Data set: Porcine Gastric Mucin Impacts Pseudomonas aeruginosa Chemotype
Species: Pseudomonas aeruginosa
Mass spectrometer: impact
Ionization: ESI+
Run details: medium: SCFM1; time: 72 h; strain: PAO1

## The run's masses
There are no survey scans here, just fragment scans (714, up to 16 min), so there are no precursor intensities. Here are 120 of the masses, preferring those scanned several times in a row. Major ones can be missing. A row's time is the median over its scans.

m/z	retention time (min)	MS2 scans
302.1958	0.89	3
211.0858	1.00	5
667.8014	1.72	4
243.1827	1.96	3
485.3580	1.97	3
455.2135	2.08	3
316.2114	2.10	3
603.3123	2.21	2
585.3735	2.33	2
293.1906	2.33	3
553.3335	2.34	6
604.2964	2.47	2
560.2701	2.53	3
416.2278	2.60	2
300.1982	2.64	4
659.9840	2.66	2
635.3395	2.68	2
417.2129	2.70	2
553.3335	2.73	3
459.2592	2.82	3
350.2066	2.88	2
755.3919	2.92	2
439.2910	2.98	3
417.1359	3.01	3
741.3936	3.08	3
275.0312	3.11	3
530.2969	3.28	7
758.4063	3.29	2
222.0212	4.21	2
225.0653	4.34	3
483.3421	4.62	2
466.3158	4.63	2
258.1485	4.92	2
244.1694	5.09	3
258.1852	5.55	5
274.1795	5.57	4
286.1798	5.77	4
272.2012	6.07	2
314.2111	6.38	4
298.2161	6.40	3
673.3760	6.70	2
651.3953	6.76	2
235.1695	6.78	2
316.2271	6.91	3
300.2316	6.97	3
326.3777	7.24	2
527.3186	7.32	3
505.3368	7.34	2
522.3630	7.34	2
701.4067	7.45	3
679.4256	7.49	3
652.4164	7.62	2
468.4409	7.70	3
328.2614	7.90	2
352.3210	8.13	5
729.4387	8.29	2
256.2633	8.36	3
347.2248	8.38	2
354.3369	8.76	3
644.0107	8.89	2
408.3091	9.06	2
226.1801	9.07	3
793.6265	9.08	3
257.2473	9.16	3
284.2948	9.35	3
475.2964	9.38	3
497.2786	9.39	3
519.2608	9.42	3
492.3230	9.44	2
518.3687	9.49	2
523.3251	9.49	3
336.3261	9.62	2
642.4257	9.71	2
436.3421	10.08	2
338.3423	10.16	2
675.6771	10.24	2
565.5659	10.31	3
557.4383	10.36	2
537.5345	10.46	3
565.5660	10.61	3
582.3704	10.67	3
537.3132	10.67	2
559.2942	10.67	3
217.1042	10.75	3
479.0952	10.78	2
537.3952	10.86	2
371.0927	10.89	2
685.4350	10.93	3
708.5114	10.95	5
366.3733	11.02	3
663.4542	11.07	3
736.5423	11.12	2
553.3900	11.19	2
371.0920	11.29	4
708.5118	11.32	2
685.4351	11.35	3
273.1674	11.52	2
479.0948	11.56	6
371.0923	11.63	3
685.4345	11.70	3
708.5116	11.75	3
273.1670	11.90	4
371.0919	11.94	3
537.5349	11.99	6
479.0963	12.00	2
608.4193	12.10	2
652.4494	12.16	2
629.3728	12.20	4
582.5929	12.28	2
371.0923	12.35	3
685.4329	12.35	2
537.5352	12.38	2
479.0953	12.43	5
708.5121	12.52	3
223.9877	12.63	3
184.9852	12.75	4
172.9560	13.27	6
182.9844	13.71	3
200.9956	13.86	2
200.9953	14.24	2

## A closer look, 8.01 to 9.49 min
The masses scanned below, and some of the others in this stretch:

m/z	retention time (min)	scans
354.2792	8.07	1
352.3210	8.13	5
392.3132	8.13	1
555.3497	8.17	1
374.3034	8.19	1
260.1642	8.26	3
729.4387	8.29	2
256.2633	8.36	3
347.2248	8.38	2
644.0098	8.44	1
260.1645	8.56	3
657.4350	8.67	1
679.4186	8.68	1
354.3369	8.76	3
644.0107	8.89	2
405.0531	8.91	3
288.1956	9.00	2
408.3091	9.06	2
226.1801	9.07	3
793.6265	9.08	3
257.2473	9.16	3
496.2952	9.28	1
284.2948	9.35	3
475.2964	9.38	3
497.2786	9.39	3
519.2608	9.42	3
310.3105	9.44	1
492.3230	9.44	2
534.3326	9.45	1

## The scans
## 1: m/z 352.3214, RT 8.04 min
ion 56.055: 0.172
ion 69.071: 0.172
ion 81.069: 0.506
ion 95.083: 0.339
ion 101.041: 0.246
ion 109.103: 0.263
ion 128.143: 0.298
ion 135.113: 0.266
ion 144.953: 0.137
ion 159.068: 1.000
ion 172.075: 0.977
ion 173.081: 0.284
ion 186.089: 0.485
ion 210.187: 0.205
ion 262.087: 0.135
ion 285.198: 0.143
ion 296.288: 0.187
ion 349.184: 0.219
Ion formula probably C22H42NO2+. Much of the strong signal is not assigned to this ion.

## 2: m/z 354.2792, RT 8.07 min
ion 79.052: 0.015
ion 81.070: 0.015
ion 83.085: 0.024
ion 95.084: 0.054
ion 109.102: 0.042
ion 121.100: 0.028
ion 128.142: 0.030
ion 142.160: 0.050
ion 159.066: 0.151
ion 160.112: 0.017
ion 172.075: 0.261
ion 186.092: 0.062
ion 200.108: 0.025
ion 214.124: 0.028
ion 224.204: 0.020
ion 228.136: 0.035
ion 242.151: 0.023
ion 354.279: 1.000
C24H36NO+; most likely C24H35NO as [M+H]+. No structure assigned. A better scan would help confirm this.
Peak assignments:
  354.279 C24H36NO+ (precursor)
  200.108 C13H14NO+
  172.075 C11H10NO+
  160.112 C11H14N+
  159.066 C10H9NO+•
  142.160 C9H20N+
  128.142 C8H18N+
  121.100 C9H13+
  109.102 C8H13+
  95.084 C7H11+
  83.085 C6H11+
  81.070 C6H9+

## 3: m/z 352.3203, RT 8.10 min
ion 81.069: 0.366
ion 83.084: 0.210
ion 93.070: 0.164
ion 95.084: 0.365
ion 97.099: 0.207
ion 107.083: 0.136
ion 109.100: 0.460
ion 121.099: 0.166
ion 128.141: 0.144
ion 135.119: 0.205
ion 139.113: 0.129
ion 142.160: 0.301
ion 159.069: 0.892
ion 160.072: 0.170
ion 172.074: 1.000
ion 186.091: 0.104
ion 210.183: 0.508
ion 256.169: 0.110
Ion formula probably C22H42NO2+. A better scan would help confirm this.

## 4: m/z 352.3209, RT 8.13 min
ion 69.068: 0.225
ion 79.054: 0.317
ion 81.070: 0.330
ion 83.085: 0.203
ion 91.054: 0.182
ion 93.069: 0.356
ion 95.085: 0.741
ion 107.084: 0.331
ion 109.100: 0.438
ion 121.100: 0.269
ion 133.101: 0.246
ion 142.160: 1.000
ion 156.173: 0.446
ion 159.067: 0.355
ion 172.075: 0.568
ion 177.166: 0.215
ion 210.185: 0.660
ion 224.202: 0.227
Ion formula probably C22H42NO2+.
Peak assignments:
  224.202 C14H26NO+
  210.185 C13H24NO+
  156.173 C10H22N+
  133.101 C10H13+
  121.100 C9H13+
  109.100 C8H13+
  107.084 C8H11+
  95.085 C7H11+
  93.069 C7H9+
  91.054 C7H7+
  83.085 C6H11+
  81.070 C6H9+
  79.054 C6H7+

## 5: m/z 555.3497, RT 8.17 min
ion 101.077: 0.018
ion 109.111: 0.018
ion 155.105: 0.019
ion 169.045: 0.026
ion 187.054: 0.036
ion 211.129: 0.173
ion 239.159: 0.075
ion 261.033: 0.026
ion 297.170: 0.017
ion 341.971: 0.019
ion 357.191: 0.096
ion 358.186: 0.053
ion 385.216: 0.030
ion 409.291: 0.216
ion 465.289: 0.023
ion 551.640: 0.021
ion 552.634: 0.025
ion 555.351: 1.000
Tentatively CCCCCCCCCC(CC(=O)O)OC(=O)CC(CCCCCCC)OC1OC(C)C(O)C(O)C1O or a related isomer (C28H52O9, [M+Na]+). Likely class: Fatty Acyls.
Peak assignments:
  555.351 C28H52NaO9+ (precursor)
  409.291 C22H42NaO5+
  385.216 C18H34NaO7+
  357.191 C18H29O7+
  297.170 C16H25O5+
  239.159 C12H24NaO3+
  211.129 C10H20NaO3+
  155.105 C9H15O2+
Structure candidates for C28H52O9 [M+Na]+, most likely first:
  CCCCCCCCCC(CC(=O)O)OC(=O)CC(CCCCCCC)OC1OC(C)C(O)C(O)C1O, p=0.40
  CCCCCCCCCC(CC(=O)OC(CCCCCCC)CC(=O)O)OC1OC(C)C(O)C(O)C1O, p=0.15
  not listed, p=0.45

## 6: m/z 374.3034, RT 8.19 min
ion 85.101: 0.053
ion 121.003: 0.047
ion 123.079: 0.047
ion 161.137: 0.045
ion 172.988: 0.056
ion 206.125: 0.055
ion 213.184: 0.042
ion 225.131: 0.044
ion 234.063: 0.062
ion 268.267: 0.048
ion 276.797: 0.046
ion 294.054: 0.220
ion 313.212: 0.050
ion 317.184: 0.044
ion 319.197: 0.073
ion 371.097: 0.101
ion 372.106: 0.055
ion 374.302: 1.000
Composition C22H41NNaO2+; not identified further. This ion alone may not settle the call.

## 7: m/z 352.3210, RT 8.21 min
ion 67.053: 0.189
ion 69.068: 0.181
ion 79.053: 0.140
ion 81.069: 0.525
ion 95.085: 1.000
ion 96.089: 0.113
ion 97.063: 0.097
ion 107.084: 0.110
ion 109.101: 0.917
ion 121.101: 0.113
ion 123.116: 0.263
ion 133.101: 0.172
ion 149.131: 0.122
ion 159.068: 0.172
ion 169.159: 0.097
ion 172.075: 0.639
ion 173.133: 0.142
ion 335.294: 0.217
Tentatively the lipid FA 22:3 (C22H38O2, [M+NH4]+).
Peak assignments:
  335.294 C22H39O2+
  149.131 C11H17+
  133.101 C10H13+
  123.116 C9H15+
  121.101 C9H13+
  109.101 C8H13+
  107.084 C8H11+
  95.085 C7H11+
  81.069 C6H9+
  79.053 C6H7+
  67.053 C5H7+

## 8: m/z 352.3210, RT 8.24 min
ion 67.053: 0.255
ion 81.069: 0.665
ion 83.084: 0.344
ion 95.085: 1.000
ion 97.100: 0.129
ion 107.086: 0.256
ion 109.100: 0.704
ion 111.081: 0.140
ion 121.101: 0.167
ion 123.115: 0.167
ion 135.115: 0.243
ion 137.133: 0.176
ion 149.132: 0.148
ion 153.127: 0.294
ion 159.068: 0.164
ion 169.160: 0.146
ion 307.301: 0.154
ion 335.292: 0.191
C22H42NO2+; most likely C22H38O2 as [M+NH4]+. No structure assigned.
Peak assignments:
  335.292 C22H39O2+
  153.127 C10H17O+
  149.132 C11H17+
  135.115 C10H15+
  121.101 C9H13+
  111.081 C7H11O+
  109.100 C8H13+
  107.086 C8H11+
  97.100 C7H13+
  95.085 C7H11+
  83.084 C6H11+
  81.069 C6H9+
  67.053 C5H7+

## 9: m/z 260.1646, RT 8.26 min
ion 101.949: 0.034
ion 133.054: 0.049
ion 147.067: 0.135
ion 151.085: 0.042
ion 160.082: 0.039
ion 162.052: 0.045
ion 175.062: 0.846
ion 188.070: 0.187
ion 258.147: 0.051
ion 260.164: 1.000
C16H22NO2+; most likely C16H21NO2 as [M+H]+. No structure assigned.
Peak assignments:
  260.164 C16H22NO2+ (precursor)
  188.070 C11H10NO2+
  175.062 C10H9NO2+•
  147.067 C9H9NO+•
Structure candidates for C16H21NO2 [M+H]+, most likely first:
  2-heptyl-3-hydroxy-4(1H)-Quinolone, CCCCCCCc1nc2ccccc2c(O)c1O, p=0.38
  not listed, p=0.62

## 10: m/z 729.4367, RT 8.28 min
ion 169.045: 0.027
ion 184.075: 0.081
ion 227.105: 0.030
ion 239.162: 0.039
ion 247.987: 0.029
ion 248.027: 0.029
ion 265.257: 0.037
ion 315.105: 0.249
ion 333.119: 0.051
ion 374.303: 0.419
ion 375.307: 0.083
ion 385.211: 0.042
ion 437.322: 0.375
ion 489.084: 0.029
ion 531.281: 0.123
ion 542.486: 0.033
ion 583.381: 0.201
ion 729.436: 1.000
C36H66NaO13+; most likely C36H66O13 as [M+Na]+. No structure assigned. A better scan would help confirm this.
Peak assignments:
  729.436 C36H66NaO13+ (precursor)
  583.381 C30H56NaO9+
  531.281 C26H43O11+
  333.119 C14H21O9+
Structure candidates for C36H66O13 [M+Na]+, most likely first:
  CCCCCCCCCC(CC(=O)O)OC(=O)CC(CCCCCCCCC)OC1OC(C)C(O)C(O)C1OC1OC(C)C(O)C(O)C1O, p=0.35
  not listed, p=0.65

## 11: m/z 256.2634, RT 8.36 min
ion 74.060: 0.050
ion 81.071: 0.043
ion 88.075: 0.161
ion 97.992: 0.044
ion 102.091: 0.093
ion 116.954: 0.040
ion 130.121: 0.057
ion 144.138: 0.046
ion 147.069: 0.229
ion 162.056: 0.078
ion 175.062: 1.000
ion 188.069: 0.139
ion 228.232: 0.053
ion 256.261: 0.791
Composition C16H34NO+; not identified further. A better scan would help confirm this. Much of the strong signal is not assigned to this ion.

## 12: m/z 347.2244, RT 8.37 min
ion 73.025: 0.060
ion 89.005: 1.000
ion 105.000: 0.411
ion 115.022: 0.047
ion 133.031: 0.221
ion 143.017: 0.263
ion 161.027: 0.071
Tentatively 3-(3-dodecoxy-3-oxopropyl)sulfanylpropanoic acid, CCCCCCCCCCCCOC(=O)CCSCCC(=O)O or a related isomer (C18H34O4S, [M+H]+).
Peak assignments:
  161.027 C6H9O3S+
  143.017 C6H7O2S+
  133.031 C5H9O2S+
  115.022 C5H7OS+
  105.000 C3H5O2S+
  89.005 C3H5OS+

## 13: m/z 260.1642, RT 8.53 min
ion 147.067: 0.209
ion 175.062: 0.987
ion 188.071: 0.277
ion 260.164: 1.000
C16H21NO2, seen as [M+H]+. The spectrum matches 2-heptyl-3-hydroxy-4(1H)-Quinolone, CCCCCCCc1[nH]c2ccccc2c(=O)c1O (MSI level 2). Regioisomers cannot be ruled out by MS2. Belongs to Organoheterocyclic compounds > Quinolines and derivatives.
Peak assignments:
  260.164 C16H22NO2+ (precursor)
  188.071 C11H10NO2+ (piece *CCc1[nH]c2ccccc2c(=O)c1O)
  175.062 C10H9NO2+•
  147.067 C9H9NO+•

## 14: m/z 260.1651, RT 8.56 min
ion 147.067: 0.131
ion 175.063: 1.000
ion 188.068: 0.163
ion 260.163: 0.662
[M+H]+ of 2-heptyl-3-hydroxy-4(1H)-Quinolone (C16H21NO2); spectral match. c12ccccc1[nH]c(CCCCCCC)c(O)c2=O. Class: Organoheterocyclic compounds / Quinolines and derivatives.
Peak assignments:
  260.163 C16H22NO2+ (precursor)
  175.063 C10H9NO2+•
  147.067 C9H9NO+•

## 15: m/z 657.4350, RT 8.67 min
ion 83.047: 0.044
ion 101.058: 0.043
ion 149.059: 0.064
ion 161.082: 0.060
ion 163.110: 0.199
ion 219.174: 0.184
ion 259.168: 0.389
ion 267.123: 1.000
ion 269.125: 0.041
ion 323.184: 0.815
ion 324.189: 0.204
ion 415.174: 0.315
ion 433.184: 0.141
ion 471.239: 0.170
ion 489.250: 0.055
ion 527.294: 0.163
[M+H]+ of C39H60O8; best candidate, uncertain: CC(C)(C)c1cc(CCC(=O)OCC(CO)(CO)COC(=O)CCc2cc(C(C)(C)C)c(O)c(C(C)(C)C)c2)cc(C(C)(C)C)c1O. Likely class: Benzene and substituted derivatives.
Peak assignments:
  489.250 C27H37O8+
  471.239 C27H35O7+
  433.184 C23H29O8+
  415.174 C23H27O7+
  323.184 C18H27O5+
  267.123 C14H19O5+
  259.168 C17H23O2+
  219.174 C15H23O+
  163.110 C11H15O+
  149.059 C9H9O2+
Structure candidates for C39H60O8 [M+H]+, most likely first:
  CC(C)(C)c1cc(CCC(=O)OCC(CO)(CO)COC(=O)CCc2cc(C(C)(C)C)c(O)c(C(C)(C)C)c2)cc(C(C)(C)C)c1O, p=0.62
  CC(C)(C)c1cc(CCC(=O)OCC(C)(COC(=O)CCc2cc(C(C)(C)C)c(O)c(C(C)(C)C)c2)C(O)O)cc(C(C)(C)C)c1O, p=0.07
  not listed, p=0.31

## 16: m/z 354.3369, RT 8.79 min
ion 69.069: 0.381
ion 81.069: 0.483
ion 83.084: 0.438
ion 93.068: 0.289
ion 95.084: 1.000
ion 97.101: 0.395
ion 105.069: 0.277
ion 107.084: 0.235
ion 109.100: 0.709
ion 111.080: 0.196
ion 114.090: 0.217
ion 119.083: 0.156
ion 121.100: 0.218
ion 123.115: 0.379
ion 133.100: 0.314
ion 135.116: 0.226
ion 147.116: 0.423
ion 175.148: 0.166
C22H44NO2+; most likely C22H43NO2 as [M+H]+. No structure assigned.
Peak assignments:
  175.148 C13H19+
  147.116 C11H15+
  135.116 C10H15+
  133.100 C10H13+
  123.115 C9H15+
  121.100 C9H13+
  114.090 C6H12NO+
  111.080 C7H11O+
  109.100 C8H13+
  107.084 C8H11+
  105.069 C8H9+
  97.101 C7H13+
  95.084 C7H11+
  83.084 C6H11+
  81.069 C6H9+
  69.069 C5H9+

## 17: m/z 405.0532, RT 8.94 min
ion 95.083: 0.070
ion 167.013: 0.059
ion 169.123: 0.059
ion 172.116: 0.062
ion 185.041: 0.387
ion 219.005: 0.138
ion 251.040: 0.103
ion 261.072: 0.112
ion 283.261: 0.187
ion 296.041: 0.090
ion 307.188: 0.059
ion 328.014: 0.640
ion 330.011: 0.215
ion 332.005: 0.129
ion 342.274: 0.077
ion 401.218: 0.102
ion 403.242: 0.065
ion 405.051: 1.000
C24H18ClS2+; most likely C24H18ClS2 as [M]+. No structure assigned.
Peak assignments:
  405.051 C24H18ClS2+ (precursor)
  328.014 C18H13ClS2+•
  296.041 C18H13ClS+•
  261.072 C18H13S+
  185.041 C12H9S+
Structure candidates for C24H18ClS2 [M]+, most likely first:
  Clc1ccc(Sc2ccc([S+](c3ccccc3)c3ccccc3)cc2)cc1 (in silico), p=0.18
  (4-chlorophenyl)-phenyl-(4-phenylsulfanylphenyl)sulfanium, Clc1ccc([S+](c2ccccc2)c2ccc(Sc3ccccc3)cc2)cc1, p=0.08
  not listed, p=0.74

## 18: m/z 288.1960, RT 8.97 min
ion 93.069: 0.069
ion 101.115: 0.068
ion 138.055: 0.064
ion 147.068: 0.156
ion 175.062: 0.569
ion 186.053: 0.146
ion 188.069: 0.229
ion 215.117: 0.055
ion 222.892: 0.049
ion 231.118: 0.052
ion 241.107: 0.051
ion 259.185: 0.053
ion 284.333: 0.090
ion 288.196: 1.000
Composition C18H26NO2+; not identified further. Likely class: Quinolines and derivatives.
Peak assignments:
  288.196 C18H26NO2+ (precursor)
  188.069 C11H10NO2+
  175.062 C10H9NO2+•
  147.068 C9H9NO+•
  138.055 C7H8NO2+
  93.069 C7H9+

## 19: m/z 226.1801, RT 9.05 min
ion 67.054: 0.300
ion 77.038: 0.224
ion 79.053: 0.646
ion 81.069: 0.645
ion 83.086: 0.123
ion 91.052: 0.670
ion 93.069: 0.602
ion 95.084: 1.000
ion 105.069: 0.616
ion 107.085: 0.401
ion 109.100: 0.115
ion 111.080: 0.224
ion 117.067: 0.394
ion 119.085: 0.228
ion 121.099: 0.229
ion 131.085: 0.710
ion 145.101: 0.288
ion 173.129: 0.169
Composition C13H24NO2+; not identified further.
Peak assignments:
  145.101 C11H13+
  131.085 C10H11+
  119.085 C9H11+
  111.080 C7H11O+
  109.100 C8H13+
  107.085 C8H11+
  105.069 C8H9+
  95.084 C7H11+
  93.069 C7H9+
  83.086 C6H11+
  81.069 C6H9+
  79.053 C6H7+
  77.038 C6H5+
  67.054 C5H7+

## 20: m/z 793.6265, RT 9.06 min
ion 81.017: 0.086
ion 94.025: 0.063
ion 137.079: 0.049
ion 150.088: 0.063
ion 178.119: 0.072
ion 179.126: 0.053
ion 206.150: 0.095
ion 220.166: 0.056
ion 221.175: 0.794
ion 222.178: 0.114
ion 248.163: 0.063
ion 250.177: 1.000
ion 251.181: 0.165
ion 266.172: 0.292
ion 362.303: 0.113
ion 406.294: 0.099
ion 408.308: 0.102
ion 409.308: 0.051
Ion formula probably C44H86N2NaO8+. This ion alone may not settle the call.
Peak assignments:
  266.172 C13H25NNaO3+
  250.177 C13H25NNaO2+
  221.175 C11H25O4+
  220.166 C12H23NNaO+
  206.150 C11H21NNaO+
  179.126 C8H19O4+
  178.119 C9H17NNaO+
  150.088 C7H13NNaO+

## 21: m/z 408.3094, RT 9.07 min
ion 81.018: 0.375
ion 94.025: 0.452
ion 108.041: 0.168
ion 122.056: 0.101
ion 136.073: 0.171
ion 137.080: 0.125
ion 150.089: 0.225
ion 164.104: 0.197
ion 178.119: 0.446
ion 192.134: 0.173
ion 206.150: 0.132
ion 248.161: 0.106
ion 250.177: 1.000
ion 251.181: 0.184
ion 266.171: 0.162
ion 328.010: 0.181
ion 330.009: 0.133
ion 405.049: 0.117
C22H43NNaO4+; most likely C22H43NO4 as [M+Na]+. No structure assigned. A better scan would help confirm this.
Peak assignments:
  266.171 C13H25NNaO3+
  250.177 C13H25NNaO2+
  248.161 C13H23NNaO2+
  206.150 C11H21NNaO+
  192.134 C10H19NNaO+
  178.119 C9H17NNaO+
  164.104 C8H15NNaO+
  150.089 C7H13NNaO+
  137.080 C5H13O4+
  136.073 C6H11NNaO+
  122.056 C5H9NNaO+
  108.041 C4H7NNaO+
  94.025 C3H5NNaO+

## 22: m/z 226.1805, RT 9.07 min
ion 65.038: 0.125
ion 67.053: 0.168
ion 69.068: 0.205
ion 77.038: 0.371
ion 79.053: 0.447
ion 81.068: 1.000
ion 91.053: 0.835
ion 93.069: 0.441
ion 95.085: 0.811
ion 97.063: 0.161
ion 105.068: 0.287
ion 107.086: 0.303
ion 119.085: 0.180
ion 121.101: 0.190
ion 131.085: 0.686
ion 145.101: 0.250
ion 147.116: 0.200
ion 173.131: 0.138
Composition C13H24NO2+; not identified further.
Peak assignments:
  173.131 C13H17+
  147.116 C11H15+
  145.101 C11H13+
  131.085 C10H11+
  121.101 C9H13+
  119.085 C9H11+
  107.086 C8H11+
  95.085 C7H11+
  93.069 C7H9+
  91.053 C7H7+
  81.068 C6H9+
  77.038 C6H5+
  65.038 C5H5+

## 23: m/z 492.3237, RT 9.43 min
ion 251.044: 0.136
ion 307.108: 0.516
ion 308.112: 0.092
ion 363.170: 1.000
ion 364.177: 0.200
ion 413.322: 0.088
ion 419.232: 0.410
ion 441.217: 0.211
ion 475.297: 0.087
[M+NH4]+ of C28H43O4P; best candidate, uncertain: bis(2,4-ditert-butylphenyl) hydrogen phosphate, CC(C)(C)c1ccc(OP(=O)(O)Oc2ccc(C(C)(C)C)cc2C(C)(C)C)c(C(C)(C)C)c1. Likely class: Organic phosphoric acids and derivatives.
Peak assignments:
  475.297 C28H44O4P+
  419.232 C24H36O4P+
  364.177 C20H29O4P+•
  363.170 C20H28O4P+
  307.108 C16H20O4P+
  251.044 C12H12O4P+
Structure candidates for C28H43O4P [M+NH4]+, most likely first:
  bis(2,4-ditert-butylphenyl) hydrogen phosphate, CC(C)(C)c1ccc(OP(=O)(O)Oc2ccc(C(C)(C)C)cc2C(C)(C)C)c(C(C)(C)C)c1, p=0.61
  bis(2,6-ditert-butylphenyl) hydrogen phosphate, CC(C)(C)c1cccc(C(C)(C)C)c1OP(=O)(O)Oc1c(C(C)(C)C)cccc1C(C)(C)C, p=0.04
  bis(3,5-ditert-butylphenyl) hydrogen phosphate, CC(C)(C)c1cc(OP(=O)(O)Oc2cc(C(C)(C)C)cc(C(C)(C)C)c2)cc(C(C)(C)C)c1, p=0.03
  not listed, p=0.32

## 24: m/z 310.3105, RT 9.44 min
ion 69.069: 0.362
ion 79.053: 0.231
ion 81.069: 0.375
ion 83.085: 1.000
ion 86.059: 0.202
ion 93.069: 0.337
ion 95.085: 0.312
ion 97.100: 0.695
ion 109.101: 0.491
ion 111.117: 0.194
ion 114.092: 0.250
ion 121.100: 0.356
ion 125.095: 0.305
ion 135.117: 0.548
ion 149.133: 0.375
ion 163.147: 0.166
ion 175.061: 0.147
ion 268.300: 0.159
C20H40NO+; most likely C20H39NO as [M+H]+. No structure assigned.
Peak assignments:
  268.300 C18H38N+
  163.147 C12H19+
  135.117 C10H15+
  125.095 C8H13O+
  121.100 C9H13+
  114.092 C6H12NO+
  111.117 C8H15+
  109.101 C8H13+
  97.100 C7H13+
  95.085 C7H11+
  93.069 C7H9+
  86.059 C4H8NO+
  83.085 C6H11+
  81.069 C6H9+
  69.069 C5H9+

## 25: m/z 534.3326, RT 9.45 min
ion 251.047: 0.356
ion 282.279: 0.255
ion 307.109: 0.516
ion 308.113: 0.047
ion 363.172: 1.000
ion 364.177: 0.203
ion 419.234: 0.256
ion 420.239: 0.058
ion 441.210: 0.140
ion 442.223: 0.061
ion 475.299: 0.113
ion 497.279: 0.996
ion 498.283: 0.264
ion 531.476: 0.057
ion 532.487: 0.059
Composition C30H49NO5P+; not identified further.
Peak assignments:
  475.299 C28H44O4P+
  419.234 C24H36O4P+
  363.172 C20H28O4P+
  307.109 C16H20O4P+
  282.279 C18H36NO+

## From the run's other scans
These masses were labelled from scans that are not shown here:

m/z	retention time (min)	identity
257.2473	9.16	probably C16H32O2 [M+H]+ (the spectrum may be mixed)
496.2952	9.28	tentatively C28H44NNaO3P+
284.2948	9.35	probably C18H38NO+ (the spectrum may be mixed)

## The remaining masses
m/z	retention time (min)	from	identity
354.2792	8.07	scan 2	probably C24H35NO [M+H]+
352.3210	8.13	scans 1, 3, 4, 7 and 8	tentatively FA 22:3, C22H38O2 [M+NH4]+
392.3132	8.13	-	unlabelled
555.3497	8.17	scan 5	tentatively CCCCCCCCCC(CC(=O)O)OC(=O)CC(CCCCCCC)OC1OC(C)C(O)C(O)C1O or an isomer, C28H52O9 [M+Na]+
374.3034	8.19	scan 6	probably C22H41NNaO2+
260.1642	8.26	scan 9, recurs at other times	probably C16H21NO2 [M+H]+ (perhaps background, or a peak's tail)
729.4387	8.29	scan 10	probably C36H66O13 [M+Na]+
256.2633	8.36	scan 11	probably C16H34NO+ (the spectrum may be mixed)
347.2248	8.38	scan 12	tentatively 3-(3-dodecoxy-3-oxopropyl)sulfanylpropanoic acid or an isomer, C18H34O4S [M+H]+, usually a lab contaminant
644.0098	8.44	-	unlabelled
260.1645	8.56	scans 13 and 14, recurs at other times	putatively 2-heptyl-3-hydroxy-4(1H)-Quinolone, C16H21NO2 [M+H]+ (perhaps background, or a peak's tail)
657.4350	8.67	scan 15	tentatively CC(C)(C)c1cc(CCC(=O)OCC(CO)(CO)COC(=O)CCc2cc(C(C)(C)C)c(O)c(C(C)(C)C)c2)cc(C(C)(C)C)c1O, C39H60O8 [M+H]+, usually a lab contaminant
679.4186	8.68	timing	probably [M+Na]+ of the molecule that gives 657.4350 (C39H60O8), usually a lab contaminant
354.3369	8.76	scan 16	probably C22H43NO2 [M+H]+
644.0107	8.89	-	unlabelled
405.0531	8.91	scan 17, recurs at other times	probably C24H18ClS2 [M]+ (perhaps background, or a peak's tail)
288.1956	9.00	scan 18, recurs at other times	C18H26NO2+ (perhaps background, or a peak's tail)
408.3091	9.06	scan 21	probably C22H43NO4 [M+Na]+
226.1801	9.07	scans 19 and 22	C13H24NO2+
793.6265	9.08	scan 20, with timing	probably [2M+Na]+ of the molecule that gives 408.3091 (C22H43NO4)
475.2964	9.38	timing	probably [M+H]+ of the molecule that gives 492.3230 (C28H43O4P), usually a lab contaminant
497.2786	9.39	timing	probably [M+Na]+ of the molecule that gives 492.3230 (C28H43O4P), usually a lab contaminant
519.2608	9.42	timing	probably [M+2Na-H]+ of the molecule that gives 492.3230 (C28H43O4P), usually a lab contaminant
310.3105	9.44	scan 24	probably C20H39NO [M+H]+
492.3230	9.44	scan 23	tentatively bis(2,4-ditert-butylphenyl) hydrogen phosphate, C28H43O4P [M+NH4]+, usually a lab contaminant
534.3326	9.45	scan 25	C30H49NO5P+

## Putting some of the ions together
- At 8.67 min, 2 masses probably come from one molecule, tentatively CC(C)(C)c1cc(CCC(=O)OCC(CO)(CO)COC(=O)CCc2cc(C(C)(C)C)c(O)c(C(C)(C)C)c2)cc(C(C)(C)C)c1O (C39H60O8), usually a lab contaminant: 657.4350 [M+H]+ and 679.4186 [M+Na]+.
- At 9.06 min, 2 masses probably come from one molecule, C22H43NO4: 408.3091 [M+Na]+ and 793.6265 [2M+Na]+.
- At 9.44 min, 4 masses probably come from one molecule, tentatively bis(2,4-ditert-butylphenyl) hydrogen phosphate (C28H43O4P), usually a lab contaminant: 492.3230 [M+NH4]+, 475.2964 [M+H]+, 497.2786 [M+Na]+ and 519.2608 [M+2Na-H]+.